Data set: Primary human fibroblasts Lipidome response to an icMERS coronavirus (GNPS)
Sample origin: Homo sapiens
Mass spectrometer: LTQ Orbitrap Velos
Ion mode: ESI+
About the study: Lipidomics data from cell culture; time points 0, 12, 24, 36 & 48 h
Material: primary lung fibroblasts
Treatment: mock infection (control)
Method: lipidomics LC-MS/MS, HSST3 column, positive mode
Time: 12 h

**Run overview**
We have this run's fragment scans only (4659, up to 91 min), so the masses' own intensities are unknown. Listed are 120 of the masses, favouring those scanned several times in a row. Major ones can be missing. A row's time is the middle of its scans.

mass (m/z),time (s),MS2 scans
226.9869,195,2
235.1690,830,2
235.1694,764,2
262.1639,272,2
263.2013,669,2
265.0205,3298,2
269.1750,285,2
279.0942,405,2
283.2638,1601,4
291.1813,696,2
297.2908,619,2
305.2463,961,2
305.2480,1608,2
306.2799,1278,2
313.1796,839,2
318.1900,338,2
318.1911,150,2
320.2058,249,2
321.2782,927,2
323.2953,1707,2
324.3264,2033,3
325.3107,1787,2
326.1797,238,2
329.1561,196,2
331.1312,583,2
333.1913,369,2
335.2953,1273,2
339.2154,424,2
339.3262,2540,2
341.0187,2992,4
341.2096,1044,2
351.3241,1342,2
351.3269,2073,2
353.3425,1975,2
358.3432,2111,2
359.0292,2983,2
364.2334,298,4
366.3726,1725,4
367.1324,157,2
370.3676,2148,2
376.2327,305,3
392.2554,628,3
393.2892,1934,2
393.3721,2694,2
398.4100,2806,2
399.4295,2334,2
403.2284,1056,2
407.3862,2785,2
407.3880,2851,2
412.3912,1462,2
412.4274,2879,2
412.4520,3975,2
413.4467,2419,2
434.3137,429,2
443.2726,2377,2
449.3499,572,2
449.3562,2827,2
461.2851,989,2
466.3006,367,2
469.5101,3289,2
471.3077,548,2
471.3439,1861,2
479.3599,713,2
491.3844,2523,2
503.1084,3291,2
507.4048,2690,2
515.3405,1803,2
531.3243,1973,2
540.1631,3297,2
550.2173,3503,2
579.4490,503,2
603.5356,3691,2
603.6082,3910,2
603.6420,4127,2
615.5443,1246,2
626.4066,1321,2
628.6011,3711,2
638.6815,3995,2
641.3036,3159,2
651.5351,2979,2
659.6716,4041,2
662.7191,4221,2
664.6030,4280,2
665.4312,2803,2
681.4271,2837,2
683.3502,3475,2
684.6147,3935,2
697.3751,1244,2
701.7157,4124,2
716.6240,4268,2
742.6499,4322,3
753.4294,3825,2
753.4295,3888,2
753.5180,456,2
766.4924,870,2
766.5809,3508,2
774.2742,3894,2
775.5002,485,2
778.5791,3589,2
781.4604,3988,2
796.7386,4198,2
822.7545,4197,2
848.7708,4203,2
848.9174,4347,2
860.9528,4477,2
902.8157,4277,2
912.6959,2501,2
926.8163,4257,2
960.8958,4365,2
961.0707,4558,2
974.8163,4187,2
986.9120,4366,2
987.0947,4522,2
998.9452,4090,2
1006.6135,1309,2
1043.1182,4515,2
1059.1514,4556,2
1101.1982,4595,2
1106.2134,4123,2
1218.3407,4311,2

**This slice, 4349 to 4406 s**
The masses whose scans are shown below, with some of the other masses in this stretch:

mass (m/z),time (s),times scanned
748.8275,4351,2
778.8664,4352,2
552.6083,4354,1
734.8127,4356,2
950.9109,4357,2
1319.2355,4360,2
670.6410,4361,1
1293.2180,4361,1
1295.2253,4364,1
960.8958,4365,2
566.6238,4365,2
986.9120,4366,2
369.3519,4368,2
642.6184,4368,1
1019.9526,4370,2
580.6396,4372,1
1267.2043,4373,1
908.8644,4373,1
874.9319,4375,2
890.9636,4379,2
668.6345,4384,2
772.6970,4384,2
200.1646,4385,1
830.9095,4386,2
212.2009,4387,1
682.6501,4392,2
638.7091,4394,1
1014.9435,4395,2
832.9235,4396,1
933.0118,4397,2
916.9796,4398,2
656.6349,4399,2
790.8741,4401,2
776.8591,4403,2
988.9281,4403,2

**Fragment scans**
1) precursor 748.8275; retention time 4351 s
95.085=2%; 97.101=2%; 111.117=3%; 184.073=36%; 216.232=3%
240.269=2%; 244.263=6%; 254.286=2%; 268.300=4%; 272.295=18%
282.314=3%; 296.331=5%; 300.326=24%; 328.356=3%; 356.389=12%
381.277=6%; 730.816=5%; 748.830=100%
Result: Losses from the precursor: H2O to 730.816. By mass alone: 111.117 C8H15+, 97.101 C7H13+. No formula scored well. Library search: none.

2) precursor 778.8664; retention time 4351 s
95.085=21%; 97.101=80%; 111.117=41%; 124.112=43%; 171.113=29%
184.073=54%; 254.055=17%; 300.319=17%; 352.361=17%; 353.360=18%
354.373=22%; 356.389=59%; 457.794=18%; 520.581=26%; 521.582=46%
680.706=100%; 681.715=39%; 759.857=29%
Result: By mass alone: 124.112 C8H14N+, 111.117 C8H15+, 97.101 C7H13+, 95.085 C7H11+. No formula scored well. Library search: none.

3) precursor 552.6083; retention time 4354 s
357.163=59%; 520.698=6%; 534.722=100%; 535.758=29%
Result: Ion formula probably C37H78NO+.

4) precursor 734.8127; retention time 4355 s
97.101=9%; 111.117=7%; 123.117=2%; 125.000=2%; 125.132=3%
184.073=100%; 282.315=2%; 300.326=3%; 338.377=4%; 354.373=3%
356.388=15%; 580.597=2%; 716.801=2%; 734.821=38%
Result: By mass alone: 111.117 C8H15+, 97.101 C7H13+. No formula scored well. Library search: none.

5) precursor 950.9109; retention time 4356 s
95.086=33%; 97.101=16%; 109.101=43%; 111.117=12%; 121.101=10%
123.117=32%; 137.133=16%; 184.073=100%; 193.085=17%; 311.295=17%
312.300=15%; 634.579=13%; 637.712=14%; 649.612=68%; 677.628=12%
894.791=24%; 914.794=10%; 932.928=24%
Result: By mass alone: 137.133 C10H17+, 123.117 C9H15+, 121.101 C9H13+, 111.117 C8H15+, 109.101 C8H13+, 97.101 C7H13+, 95.086 C7H11+. No formula scored well. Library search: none.

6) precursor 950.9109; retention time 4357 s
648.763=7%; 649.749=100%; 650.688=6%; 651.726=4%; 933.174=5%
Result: Ion formula probably C60H120NO6+.

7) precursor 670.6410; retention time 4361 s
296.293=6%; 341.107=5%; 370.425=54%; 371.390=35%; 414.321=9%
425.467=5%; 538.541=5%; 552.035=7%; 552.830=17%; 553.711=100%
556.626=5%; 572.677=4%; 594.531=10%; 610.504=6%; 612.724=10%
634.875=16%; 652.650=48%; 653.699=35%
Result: Reads as inorganic or metal-containing ion. This scan alone may not settle the call. Estimated probability 0.52.

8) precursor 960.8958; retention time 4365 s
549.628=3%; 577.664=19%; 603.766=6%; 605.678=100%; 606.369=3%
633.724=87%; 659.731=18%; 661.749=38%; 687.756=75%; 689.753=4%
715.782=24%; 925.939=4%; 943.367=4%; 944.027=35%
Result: The ion is C61H118NO6+. This scan alone may not settle the call.

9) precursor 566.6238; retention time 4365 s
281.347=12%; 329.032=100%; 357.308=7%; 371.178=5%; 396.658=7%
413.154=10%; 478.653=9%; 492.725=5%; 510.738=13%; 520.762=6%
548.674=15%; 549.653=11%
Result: The ion is C38H80NO+. This scan alone may not settle the call.

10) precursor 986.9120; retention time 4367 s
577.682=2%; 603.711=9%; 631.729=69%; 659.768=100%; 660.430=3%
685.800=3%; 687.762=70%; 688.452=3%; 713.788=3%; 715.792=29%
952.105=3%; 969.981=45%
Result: Ion formula probably C63H120NO6+. This scan alone may not settle the call.

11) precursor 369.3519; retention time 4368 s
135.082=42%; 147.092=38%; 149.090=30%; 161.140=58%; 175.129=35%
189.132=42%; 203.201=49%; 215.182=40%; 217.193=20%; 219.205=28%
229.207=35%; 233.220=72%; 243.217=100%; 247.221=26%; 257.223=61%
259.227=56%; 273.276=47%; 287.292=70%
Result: The ion is C27H45+. This scan alone may not settle the call. Some main peaks are unassigned, so the spectrum may be mixed.

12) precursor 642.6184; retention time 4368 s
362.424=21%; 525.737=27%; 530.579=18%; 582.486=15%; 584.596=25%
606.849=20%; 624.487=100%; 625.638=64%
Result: Ion formula probably C43H80NO2+.

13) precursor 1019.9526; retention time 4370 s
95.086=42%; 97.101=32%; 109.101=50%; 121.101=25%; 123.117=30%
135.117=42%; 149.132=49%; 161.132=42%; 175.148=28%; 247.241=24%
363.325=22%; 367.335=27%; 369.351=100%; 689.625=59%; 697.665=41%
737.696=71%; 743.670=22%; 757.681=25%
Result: By mass alone: 161.132 C12H17+, 149.132 C11H17+, 135.117 C10H15+, 123.117 C9H15+, 121.101 C9H13+, 109.101 C8H13+, 97.101 C7H13+, 95.086 C7H11+. No formula scored well. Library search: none.

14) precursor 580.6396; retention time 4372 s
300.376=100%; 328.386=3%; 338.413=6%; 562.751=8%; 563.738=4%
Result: Ion formula probably C39H82NO+. This scan alone may not settle the call. Some main peaks are unassigned, so the spectrum may be mixed.

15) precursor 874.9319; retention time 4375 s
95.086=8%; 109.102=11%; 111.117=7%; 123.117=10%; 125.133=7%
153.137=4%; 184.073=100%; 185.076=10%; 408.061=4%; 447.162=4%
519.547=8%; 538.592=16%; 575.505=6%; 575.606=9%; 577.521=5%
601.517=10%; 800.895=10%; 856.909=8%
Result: By mass alone: 125.133 C9H17+, 123.117 C9H15+, 111.117 C8H15+, 109.102 C8H13+, 95.086 C7H11+. No formula scored well. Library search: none.

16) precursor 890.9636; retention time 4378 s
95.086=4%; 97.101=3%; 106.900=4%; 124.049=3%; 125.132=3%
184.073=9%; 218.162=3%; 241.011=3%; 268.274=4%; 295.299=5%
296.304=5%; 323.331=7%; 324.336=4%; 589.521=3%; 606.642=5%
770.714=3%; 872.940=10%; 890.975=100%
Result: By mass alone: 125.132 C9H17+, 97.101 C7H13+, 95.086 C7H11+. No formula scored well. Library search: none.

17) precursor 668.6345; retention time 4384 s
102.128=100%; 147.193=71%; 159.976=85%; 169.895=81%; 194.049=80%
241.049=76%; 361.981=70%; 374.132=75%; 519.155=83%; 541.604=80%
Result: Ion formula probably C45H82NO2+. This scan alone may not settle the call.

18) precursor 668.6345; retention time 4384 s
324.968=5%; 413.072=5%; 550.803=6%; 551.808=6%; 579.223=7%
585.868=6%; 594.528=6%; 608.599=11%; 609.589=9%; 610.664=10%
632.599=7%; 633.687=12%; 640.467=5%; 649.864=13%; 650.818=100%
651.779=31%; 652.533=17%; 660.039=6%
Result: Ion formula probably C45H82NO2+.

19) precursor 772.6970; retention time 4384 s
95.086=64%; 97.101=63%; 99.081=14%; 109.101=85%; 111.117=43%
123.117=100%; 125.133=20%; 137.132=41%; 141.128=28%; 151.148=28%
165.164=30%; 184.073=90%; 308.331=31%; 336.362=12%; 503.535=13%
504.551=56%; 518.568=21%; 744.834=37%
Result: By mass alone: 165.164 C12H21+, 151.148 C11H19+, 137.132 C10H17+, 125.133 C9H17+, 123.117 C9H15+, 111.117 C8H15+, 109.101 C8H13+, 97.101 C7H13+, 95.086 C7H11+. No formula scored well. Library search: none.

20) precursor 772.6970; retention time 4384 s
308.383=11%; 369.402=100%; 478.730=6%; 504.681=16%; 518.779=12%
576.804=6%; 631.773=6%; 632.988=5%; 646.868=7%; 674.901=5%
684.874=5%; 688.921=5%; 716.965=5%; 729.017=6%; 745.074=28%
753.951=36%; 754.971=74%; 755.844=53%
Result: Ion formula probably C53H90NO2+. This scan alone may not settle the call.

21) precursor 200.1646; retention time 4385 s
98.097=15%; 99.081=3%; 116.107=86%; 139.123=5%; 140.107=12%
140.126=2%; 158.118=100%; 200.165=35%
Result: C11H22NO2+; most likely C11H21NO2 as [M+H]+. No structure assigned. Estimated probability 0.74.
Peaks: 200.165 C11H22NO2+ precursor | 158.118 C8H16NO2+ loss of C3H6 | 140.107 C8H14NO+ loss of C3H8O | 116.107 C6H14NO+ loss of C5H8O | 98.097 C6H12N+

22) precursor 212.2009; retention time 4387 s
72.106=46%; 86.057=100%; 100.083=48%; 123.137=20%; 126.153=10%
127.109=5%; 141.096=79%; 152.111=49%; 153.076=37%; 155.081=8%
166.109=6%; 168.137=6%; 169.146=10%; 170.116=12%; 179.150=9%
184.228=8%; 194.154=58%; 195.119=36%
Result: Ion formula probably C13H26NO+. Some main peaks are unassigned, so the spectrum may be mixed.

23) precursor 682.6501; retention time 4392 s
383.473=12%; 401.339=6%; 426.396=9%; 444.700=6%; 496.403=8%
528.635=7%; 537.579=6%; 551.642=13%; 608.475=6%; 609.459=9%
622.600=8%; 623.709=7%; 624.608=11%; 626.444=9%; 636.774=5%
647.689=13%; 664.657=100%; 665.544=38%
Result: Ion formula probably C46H84NO2+. This scan alone may not settle the call.

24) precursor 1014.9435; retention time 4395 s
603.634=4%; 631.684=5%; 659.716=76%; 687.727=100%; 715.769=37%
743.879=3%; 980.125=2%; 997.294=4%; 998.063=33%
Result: Ion formula probably C65H124NO6+. This scan alone may not settle the call. Estimated probability 0.74.
Peaks: 715.769 C50H99O+

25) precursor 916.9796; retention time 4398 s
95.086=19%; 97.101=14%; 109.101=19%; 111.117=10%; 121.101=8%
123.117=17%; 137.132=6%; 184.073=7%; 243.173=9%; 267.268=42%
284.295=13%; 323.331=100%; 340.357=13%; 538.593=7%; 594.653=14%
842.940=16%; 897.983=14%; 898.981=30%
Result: By mass alone: 123.117 C9H15+, 111.117 C8H15+, 109.101 C8H13+, 97.101 C7H13+, 95.086 C7H11+. No formula scored well. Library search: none.

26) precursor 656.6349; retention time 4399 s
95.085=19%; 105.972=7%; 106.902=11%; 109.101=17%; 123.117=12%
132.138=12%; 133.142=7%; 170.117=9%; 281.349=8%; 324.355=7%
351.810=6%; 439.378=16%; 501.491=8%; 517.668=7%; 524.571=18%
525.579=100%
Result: Ion formula probably C44H82NO2+. This scan alone may not settle the call.

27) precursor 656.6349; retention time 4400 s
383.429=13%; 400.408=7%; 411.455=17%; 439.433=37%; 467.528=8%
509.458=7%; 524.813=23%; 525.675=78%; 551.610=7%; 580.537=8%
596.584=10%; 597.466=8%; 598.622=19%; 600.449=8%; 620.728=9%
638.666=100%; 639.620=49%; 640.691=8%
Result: Ion formula probably C44H82NO2+. This scan alone may not settle the call.

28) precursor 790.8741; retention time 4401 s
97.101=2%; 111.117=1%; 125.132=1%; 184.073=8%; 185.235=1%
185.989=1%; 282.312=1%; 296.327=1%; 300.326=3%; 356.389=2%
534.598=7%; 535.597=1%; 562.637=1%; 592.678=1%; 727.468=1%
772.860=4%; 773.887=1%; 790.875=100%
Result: Losses from the precursor: H2O to 772.860. By mass alone: 125.132 C9H17+, 111.117 C8H15+, 97.101 C7H13+. No formula scored well. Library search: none.

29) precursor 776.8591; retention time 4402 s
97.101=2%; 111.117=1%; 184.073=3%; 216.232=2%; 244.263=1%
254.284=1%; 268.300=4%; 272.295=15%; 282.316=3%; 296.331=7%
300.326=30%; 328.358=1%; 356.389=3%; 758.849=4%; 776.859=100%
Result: Losses from the precursor: H2O to 758.849. By mass alone: 97.101 C7H13+. No formula scored well. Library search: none.

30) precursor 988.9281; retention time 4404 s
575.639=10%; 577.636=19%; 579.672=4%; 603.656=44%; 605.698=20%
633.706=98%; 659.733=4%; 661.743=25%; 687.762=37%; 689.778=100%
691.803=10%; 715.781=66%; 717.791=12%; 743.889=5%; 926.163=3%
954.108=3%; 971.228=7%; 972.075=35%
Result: The ion is C63H122NO6+. This scan alone may not settle the call.

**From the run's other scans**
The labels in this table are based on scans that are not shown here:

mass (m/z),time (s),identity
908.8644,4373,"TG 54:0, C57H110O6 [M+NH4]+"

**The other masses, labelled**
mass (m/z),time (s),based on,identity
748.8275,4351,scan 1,unassigned
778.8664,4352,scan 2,unassigned
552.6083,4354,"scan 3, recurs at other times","tentatively C37H78NO+ (perhaps background, or a peak's tail)"
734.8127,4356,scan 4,unassigned
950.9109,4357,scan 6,tentatively C60H120NO6+
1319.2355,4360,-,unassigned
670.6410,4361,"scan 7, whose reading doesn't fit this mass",unassigned
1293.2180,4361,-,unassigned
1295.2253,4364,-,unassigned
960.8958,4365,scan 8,probably C61H118NO6+
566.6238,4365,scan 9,probably C38H80NO+
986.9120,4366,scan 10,tentatively C63H120NO6+
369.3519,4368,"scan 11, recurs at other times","probably C27H45+ (the spectrum may be mixed) (perhaps background, or a peak's tail)"
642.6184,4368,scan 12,tentatively C43H80NO2+
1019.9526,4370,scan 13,unassigned
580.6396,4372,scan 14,tentatively C39H82NO+ (the spectrum may be mixed)
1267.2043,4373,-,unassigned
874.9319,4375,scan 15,unassigned
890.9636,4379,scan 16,unassigned
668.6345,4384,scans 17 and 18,tentatively C45H82NO2+
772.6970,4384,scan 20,tentatively C53H90NO2+
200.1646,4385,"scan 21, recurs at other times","probably C11H21NO2 [M+H]+ (perhaps background, or a peak's tail)"
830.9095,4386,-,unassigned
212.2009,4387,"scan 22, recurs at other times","tentatively C13H26NO+ (the spectrum may be mixed) (perhaps background, or a peak's tail)"
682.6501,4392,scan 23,tentatively C46H84NO2+
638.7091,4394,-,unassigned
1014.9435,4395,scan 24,tentatively C65H124NO6+
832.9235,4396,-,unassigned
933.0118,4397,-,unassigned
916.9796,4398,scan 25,unassigned
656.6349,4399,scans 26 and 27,tentatively C44H82NO2+
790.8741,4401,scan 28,unassigned
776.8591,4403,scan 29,unassigned
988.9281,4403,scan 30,probably C63H122NO6+